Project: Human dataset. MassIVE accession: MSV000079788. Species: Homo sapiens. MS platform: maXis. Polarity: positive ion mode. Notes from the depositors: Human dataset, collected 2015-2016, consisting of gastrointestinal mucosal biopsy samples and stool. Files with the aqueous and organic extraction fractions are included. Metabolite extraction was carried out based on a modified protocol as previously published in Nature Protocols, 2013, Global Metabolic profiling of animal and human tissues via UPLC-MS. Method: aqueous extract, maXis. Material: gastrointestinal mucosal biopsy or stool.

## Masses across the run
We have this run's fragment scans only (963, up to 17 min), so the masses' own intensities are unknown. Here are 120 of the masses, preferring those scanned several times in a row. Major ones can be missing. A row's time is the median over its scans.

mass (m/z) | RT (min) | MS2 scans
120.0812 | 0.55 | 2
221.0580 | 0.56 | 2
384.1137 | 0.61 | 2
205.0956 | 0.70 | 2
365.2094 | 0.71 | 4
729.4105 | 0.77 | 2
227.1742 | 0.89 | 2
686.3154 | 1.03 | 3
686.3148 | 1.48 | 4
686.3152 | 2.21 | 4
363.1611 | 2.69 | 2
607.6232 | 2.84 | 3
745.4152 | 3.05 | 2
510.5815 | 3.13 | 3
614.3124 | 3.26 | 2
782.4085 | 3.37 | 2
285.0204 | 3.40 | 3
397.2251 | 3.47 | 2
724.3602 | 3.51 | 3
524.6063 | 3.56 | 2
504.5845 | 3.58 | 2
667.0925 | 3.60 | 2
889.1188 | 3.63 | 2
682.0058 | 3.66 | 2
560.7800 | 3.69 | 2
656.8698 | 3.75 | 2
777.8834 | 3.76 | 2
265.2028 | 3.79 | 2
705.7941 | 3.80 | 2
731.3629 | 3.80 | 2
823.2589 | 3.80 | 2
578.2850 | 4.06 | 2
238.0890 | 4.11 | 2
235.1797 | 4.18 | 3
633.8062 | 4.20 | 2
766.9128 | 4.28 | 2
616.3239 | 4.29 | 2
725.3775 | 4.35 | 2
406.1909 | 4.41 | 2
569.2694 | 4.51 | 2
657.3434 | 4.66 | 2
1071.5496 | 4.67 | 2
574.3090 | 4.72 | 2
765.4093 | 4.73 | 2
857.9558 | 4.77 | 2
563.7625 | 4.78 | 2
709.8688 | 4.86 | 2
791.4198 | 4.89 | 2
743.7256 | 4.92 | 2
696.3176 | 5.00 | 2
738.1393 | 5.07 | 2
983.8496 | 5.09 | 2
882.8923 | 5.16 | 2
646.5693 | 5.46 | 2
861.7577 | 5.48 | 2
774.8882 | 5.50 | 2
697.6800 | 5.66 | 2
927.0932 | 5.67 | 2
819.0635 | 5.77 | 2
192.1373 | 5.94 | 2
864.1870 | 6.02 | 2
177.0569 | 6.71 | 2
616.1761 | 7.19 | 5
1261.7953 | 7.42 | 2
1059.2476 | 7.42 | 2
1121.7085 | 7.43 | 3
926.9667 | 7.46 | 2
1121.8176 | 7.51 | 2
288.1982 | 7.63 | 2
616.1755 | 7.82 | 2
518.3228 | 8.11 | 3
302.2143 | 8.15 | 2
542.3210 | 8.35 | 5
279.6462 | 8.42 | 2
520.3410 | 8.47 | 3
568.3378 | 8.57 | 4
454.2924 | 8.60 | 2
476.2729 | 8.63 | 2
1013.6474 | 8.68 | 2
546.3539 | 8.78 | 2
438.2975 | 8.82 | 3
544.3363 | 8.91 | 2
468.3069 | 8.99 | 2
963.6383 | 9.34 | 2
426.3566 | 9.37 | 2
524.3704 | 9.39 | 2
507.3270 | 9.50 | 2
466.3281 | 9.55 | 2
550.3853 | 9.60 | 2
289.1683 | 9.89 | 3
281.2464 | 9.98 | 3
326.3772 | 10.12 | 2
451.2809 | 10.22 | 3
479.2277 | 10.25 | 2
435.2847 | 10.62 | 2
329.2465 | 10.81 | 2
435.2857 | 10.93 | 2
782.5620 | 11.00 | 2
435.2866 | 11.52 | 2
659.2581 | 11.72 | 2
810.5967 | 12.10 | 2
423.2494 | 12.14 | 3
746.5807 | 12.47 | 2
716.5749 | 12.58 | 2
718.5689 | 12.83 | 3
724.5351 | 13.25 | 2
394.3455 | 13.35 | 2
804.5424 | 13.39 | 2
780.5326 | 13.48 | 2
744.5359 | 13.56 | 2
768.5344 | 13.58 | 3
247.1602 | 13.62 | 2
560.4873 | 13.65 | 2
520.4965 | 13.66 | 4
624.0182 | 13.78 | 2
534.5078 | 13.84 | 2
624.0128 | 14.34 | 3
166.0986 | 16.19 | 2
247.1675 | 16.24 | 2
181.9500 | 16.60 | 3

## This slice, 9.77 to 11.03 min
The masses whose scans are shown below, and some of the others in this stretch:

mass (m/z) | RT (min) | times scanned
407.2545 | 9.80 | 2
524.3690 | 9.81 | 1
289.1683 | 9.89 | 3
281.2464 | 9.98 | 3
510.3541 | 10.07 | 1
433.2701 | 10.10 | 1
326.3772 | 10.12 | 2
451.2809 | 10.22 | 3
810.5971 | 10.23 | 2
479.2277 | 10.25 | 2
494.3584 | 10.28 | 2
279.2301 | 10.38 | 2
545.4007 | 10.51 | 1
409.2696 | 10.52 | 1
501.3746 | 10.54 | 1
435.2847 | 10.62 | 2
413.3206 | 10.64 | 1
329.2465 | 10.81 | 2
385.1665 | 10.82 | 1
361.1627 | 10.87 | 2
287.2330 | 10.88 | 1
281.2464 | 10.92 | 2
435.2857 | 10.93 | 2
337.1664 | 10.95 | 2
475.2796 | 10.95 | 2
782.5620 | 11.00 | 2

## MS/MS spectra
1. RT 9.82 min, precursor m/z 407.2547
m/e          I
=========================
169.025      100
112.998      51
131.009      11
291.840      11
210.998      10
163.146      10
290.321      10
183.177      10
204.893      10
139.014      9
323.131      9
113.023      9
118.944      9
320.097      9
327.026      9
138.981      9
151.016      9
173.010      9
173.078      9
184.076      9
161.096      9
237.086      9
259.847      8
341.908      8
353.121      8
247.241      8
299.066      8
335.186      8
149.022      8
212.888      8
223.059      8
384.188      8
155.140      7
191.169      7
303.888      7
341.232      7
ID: Ion formula probably C20H40O6P+. This ion alone may not settle the call. Confidence 0.80.
Annotated peaks:
- 247.241: C18H31+
- 169.025: C4H10O5P+
- 161.096: C11H13O+
- 151.016: C4H8O4P+
- 131.009: CH8O5P+
- 113.023: C5H5O3+

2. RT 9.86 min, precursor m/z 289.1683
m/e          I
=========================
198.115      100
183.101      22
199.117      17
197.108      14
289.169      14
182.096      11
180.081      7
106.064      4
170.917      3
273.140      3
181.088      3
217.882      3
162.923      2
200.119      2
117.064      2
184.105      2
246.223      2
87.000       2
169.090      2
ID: Likely DTPD, Cc1ccccc1Nc1ccc(Nc2ccccc2C)cc1 or a close isomer (C20H20N2, [M+H]+). A better scan would help confirm this. Confidence 0.70.
Candidates for C20H20N2 [M+H]+, with the chance of each:
- DTPD, Cc1ccccc1Nc1ccc(Nc2ccccc2C)cc1 (0.42)
- Cc1ccc(Nc2ccc(Nc3ccccc3C)cc2)cc1 (0.16)
- other (0.42)
Annotated peaks:
- 289.169: C20H21N2+ precursor
- 198.115: C13H14N2+•
- 197.108: C13H13N2+ loss of C7H8
- 182.096: C13H12N+ loss of C7H9N
- 180.081: C13H10N+ loss of C7H11N

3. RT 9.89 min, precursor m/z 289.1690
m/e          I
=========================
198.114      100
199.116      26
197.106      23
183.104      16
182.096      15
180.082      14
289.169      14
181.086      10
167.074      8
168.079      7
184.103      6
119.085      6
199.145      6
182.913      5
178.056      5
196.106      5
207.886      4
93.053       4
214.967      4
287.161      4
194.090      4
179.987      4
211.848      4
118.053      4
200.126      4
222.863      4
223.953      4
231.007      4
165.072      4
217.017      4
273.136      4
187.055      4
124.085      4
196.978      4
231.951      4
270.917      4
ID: Likely DTPD, Cc1ccccc1Nc1ccc(Nc2ccccc2C)cc1 or a close isomer (C20H20N2, [M+H]+). A better scan would help confirm this. Confidence 0.71.
Candidates for C20H20N2 [M+H]+, with the chance of each:
- DTPD, Cc1ccccc1Nc1ccc(Nc2ccccc2C)cc1 (0.42)
- Cc1ccc(Nc2ccc(Nc3ccccc3C)cc2)cc1 (0.16)
- other (0.42)
Annotated peaks:
- 289.169: C20H21N2+ precursor
- 198.114: C13H14N2+•
- 197.106: C13H13N2+ loss of C7H8
- 183.104: C13H13N+•
- 182.096: C13H12N+ loss of C7H9N
- 168.079: C12H10N+ loss of C8H11N
- 119.085: C9H11+ loss of C11H10N2

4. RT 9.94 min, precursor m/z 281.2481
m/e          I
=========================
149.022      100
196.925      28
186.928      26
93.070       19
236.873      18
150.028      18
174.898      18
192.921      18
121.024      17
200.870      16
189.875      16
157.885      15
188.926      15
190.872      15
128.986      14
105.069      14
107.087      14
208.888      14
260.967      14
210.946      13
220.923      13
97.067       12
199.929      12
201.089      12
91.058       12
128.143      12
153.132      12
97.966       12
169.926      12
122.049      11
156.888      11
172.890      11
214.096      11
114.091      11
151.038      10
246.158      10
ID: Ion formula probably C18H33O2+. A better scan would help confirm this. Much of the strong signal is not assigned to this ion.

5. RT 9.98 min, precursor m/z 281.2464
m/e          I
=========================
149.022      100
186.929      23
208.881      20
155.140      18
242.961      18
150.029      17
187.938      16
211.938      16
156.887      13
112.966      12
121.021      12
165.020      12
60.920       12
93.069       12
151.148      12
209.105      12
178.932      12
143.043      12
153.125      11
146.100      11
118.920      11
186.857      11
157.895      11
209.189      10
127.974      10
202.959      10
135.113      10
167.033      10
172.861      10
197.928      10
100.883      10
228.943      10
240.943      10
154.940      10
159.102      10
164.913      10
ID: Ion formula probably C18H33O2+. A better scan would help confirm this. Much of the strong signal is not assigned to this ion.

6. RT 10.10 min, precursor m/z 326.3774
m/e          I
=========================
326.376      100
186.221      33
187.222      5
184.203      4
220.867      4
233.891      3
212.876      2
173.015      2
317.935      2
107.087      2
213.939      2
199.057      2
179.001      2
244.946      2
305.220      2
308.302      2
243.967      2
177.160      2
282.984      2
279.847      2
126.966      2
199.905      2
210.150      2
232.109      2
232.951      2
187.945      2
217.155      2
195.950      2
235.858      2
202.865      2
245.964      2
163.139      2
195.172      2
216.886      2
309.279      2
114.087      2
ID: Tentatively Didecyl-dimethylammonium, CCCCCCCCCC[N+](C)(C)CCCCCCCCCC or a related isomer (C22H48N, [M]+). Confidence 0.58. Likely class: Organonitrogen compounds.
Annotated peaks:
- 326.376: C22H48N+ precursor
- 186.221: C12H28N+ loss of C10H20

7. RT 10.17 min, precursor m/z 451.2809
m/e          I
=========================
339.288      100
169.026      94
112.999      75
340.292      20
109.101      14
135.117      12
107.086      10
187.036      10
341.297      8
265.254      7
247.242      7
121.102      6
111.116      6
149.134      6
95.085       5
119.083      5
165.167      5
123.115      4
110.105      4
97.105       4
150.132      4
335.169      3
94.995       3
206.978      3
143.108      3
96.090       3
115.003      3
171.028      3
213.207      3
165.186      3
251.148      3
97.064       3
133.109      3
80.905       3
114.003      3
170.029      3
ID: Tentatively CCCCCCCCC=CCCCCCCCC(=O)OCC(O)COP(=O)(O)OC or a related isomer (C22H43O7P, [M+H]+). Confidence 0.52.
Annotated peaks:
- 339.288: C21H39O3+ loss of CH5O4P
- 247.242: C18H31+
- 187.036: C4H12O6P+
- 169.026: C4H10O5P+
- 135.117: C10H15+
- 121.102: C9H13+
- 112.999: CH6O4P+
- 111.116: C8H15+
- 109.101: C8H13+
- 107.086: C8H11+
- 95.085: C7H11+

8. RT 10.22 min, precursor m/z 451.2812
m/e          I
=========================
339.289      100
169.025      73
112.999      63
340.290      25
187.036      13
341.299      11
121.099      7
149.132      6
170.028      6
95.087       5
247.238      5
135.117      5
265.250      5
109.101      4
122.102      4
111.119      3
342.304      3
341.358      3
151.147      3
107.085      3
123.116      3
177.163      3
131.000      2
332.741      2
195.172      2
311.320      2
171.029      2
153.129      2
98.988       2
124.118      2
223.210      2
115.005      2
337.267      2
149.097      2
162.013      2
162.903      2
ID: Tentatively CCCCCCCCC=CCCCCCCCC(=O)OCC(O)COP(=O)(O)OC or a related isomer (C22H43O7P, [M+H]+). Confidence 0.51.
Annotated peaks:
- 339.289: C21H39O3+ loss of CH5O4P
- 265.250: C18H33O+ loss of C4H11O6P
- 187.036: C4H12O6P+
- 169.025: C4H10O5P+
- 149.132: C11H17+
- 135.117: C10H15+
- 112.999: CH6O4P+
- 109.101: C8H13+

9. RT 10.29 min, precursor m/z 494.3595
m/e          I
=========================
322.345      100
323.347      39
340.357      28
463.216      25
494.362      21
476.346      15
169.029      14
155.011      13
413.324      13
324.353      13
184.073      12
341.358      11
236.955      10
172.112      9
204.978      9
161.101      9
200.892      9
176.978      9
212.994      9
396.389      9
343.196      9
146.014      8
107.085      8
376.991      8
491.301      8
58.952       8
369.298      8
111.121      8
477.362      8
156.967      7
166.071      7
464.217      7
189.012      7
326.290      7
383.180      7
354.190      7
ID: Ion formula probably C25H53NO6P+. Confidence 0.81.
Annotated peaks:
- 494.362: C25H53NO6P+ precursor
- 476.346: C25H51NO5P+ loss of H2O
- 340.357: C22H46NO+ loss of C3H7O5P
- 322.345: C22H44N+ loss of C3H9O6P
- 184.073: C5H15NO4P+
- 172.112: C12H14N+
- 107.085: C8H11+

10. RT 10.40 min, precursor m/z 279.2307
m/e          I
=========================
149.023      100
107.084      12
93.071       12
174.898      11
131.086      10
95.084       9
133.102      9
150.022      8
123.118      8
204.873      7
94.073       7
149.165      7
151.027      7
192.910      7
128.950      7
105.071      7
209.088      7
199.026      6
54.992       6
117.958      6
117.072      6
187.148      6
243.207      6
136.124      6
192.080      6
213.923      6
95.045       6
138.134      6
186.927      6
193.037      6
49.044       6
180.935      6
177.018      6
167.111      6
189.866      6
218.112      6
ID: Ion formula probably C18H31O2+. Much of the strong signal is not assigned to this ion.

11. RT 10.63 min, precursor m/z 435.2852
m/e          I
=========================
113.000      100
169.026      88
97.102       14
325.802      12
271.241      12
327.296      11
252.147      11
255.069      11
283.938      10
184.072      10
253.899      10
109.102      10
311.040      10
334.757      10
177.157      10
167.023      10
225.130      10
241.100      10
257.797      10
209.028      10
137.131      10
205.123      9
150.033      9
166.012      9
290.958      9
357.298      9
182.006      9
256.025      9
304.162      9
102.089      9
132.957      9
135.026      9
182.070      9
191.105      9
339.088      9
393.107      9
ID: Ion C22H44O6P+, likely [M+H]+ of C22H43O6P; structure open. A better scan would help confirm this. Confidence 0.90.
Candidates for C22H43O6P [M+H]+, with the chance of each:
- CCCCCCCCC=CCCCCCCC=COCC(O)COP(=O)(O)OC (in silico) (0.12)
- other (0.88)
Annotated peaks:
- 271.241: C20H31+
- 191.105: C12H15O2+
- 169.026: C4H10O5P+
- 137.131: C10H17+
- 113.000: CH6O4P+

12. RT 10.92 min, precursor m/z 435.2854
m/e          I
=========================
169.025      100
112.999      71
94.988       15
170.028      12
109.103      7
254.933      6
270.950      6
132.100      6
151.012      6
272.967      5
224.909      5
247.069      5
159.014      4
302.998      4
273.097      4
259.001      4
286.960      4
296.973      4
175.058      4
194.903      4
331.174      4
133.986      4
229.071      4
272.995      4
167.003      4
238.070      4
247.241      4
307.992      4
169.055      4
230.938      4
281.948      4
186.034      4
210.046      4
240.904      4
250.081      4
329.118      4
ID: Ion C22H44O6P+, likely [M+H]+ of C22H43O6P; structure open. A better scan would help confirm this. Confidence 0.73.
Candidates for C22H43O6P [M+H]+, with the chance of each:
- CCCCCCCCC=CCCCCCCC=COCC(O)COP(=O)(O)OC (in silico) (0.11)
- other (0.89)
Annotated peaks:
- 169.025: C4H10O5P+
- 112.999: CH6O4P+

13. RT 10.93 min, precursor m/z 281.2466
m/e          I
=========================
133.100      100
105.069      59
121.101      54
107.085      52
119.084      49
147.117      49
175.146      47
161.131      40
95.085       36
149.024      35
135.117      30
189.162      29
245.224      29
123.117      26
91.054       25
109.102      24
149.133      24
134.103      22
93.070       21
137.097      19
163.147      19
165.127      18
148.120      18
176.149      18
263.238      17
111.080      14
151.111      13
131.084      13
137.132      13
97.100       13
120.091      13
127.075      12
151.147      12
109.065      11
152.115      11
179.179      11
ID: The ion is C18H33O2+. A better scan would help confirm this. Confidence 0.98.
Annotated peaks:
- 245.224: C18H29+ loss of 2 H2O
- 179.179: C13H23+ loss of C5H10O2
- 165.127: C11H17O+ loss of C7H16O
- 163.147: C12H19+ loss of C6H14O2
- 151.147: C11H19+ loss of C7H14O2
- 151.111: C10H15O+ loss of C8H18O
- 147.117: C11H15+
- 137.132: C10H17+ loss of C8H16O2
- 135.117: C10H15+ loss of C8H18O2
- 133.100: C10H13+
- 127.075: C7H11O2+ loss of C11H22
- 123.117: C9H15+ loss of C9H18O2
- 121.101: C9H13+ loss of C9H20O2
- 119.084: C9H11+
- 111.080: C7H11O+ loss of C11H22O
- 109.102: C8H13+ loss of C10H20O2
- 109.065: C7H9O+ loss of C11H24O
- 107.085: C8H11+ loss of C10H22O2
- 105.069: C8H9+
- 97.100: C7H13+ loss of C11H20O2
- 95.085: C7H11+ loss of C11H22O2
- 93.070: C7H9+ loss of C11H24O2
- 91.054: C7H7+

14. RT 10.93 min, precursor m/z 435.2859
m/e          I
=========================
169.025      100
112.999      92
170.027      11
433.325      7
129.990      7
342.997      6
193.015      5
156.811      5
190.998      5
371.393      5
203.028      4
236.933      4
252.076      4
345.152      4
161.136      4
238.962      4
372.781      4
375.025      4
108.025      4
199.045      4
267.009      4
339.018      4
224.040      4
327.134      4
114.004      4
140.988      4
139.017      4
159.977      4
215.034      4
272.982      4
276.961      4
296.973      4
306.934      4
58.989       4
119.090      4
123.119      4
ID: Ion formula probably C22H44O6P+. Confidence 0.59.
Candidates, with the chance of each:
- CCCCCCCCCCCCCCCCCC(=O)OCC(O)COP(=O)(O)OC as [M+H-H2O]+ (0.23)
- (4-octadecanoyloxy-3-oxobutyl)phosphonic acid, CCCCCCCCCCCCCCCCCC(=O)OCC(=O)CCP(=O)(O)O as [M+H]+ (0.10)
- other (0.67)
Annotated peaks:
- 169.025: C4H10O5P+
- 112.999: CH6O4P+

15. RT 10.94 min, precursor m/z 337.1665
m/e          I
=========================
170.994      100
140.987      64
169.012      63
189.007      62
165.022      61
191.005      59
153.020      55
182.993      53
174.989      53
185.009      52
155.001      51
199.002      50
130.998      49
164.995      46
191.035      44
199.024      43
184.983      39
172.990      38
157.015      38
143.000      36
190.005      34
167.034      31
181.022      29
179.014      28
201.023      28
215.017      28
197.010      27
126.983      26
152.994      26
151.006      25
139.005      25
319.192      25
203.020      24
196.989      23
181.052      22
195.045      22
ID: Reads as metal adduct ion. A better scan would help confirm this. Confidence 0.70.

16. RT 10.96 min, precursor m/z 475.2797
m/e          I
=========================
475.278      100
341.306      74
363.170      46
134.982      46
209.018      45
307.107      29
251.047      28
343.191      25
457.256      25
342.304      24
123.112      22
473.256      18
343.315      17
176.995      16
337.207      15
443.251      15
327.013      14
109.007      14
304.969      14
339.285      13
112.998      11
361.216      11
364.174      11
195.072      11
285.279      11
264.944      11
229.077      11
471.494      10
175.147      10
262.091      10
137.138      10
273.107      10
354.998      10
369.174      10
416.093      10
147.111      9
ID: Ion formula probably C22H45NaO7P+. A better scan would help confirm this.

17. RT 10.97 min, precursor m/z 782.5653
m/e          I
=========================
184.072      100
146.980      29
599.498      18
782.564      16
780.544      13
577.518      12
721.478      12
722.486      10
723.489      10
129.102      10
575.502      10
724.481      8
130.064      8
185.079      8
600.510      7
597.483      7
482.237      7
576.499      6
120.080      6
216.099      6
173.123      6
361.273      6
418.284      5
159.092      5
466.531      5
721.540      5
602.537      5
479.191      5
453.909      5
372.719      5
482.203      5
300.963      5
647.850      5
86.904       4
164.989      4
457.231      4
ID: Ion C44H81NO8P+, likely [M+H]+ of C44H80NO8P; structure open. Confidence 0.89. Likely class: Glycerophospholipids.
Annotated peaks:
- 782.564: C44H81NO8P+ precursor
- 722.486: C41H71O8P+•
- 599.498: C39H67O4+ loss of C5H14NO4P
- 577.518: C37H69O4+
- 576.499: C36H66NO4+
- 575.502: C37H67O4+
- 466.531: C32H68N+
- 361.273: C23H37O3+
- 216.099: C6H19NO5P+
- 184.072: C5H15NO4P+

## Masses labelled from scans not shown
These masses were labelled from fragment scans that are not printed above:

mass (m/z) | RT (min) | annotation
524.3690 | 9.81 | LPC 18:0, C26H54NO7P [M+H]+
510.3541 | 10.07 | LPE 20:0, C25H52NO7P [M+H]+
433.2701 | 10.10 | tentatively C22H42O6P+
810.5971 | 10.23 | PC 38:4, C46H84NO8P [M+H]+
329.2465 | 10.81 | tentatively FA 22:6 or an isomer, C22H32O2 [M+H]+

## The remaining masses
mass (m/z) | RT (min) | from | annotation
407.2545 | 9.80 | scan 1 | tentatively C20H40O6P+
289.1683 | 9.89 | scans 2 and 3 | likely DTPD or an isomer, C20H20N2 [M+H]+, usually a lab contaminant
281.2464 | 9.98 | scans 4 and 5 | tentatively C18H33O2+ (the spectrum may be mixed)
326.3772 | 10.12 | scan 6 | tentatively Didecyl-dimethylammonium or an isomer, C22H48N [M]+, usually a lab contaminant
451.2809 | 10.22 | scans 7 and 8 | tentatively CCCCCCCCC=CCCCCCCCC(=O)OCC(O)COP(=O)(O)OC or an isomer, C22H43O7P [M+H]+
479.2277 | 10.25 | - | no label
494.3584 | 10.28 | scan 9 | tentatively C25H53NO6P+
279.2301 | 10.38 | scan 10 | tentatively C18H31O2+ (the spectrum may be mixed)
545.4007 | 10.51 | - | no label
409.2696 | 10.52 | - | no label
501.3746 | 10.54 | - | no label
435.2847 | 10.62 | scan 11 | probably C22H43O6P [M+H]+
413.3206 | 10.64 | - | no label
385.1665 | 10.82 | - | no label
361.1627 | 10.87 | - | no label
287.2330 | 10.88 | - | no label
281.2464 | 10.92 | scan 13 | probably C18H33O2+
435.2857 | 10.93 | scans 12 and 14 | probably C22H43O6P [M+H]+
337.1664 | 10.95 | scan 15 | probably a metal adduct ion
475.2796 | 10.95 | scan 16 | tentatively C22H45NaO7P+
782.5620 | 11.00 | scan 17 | probably C44H80NO8P [M+H]+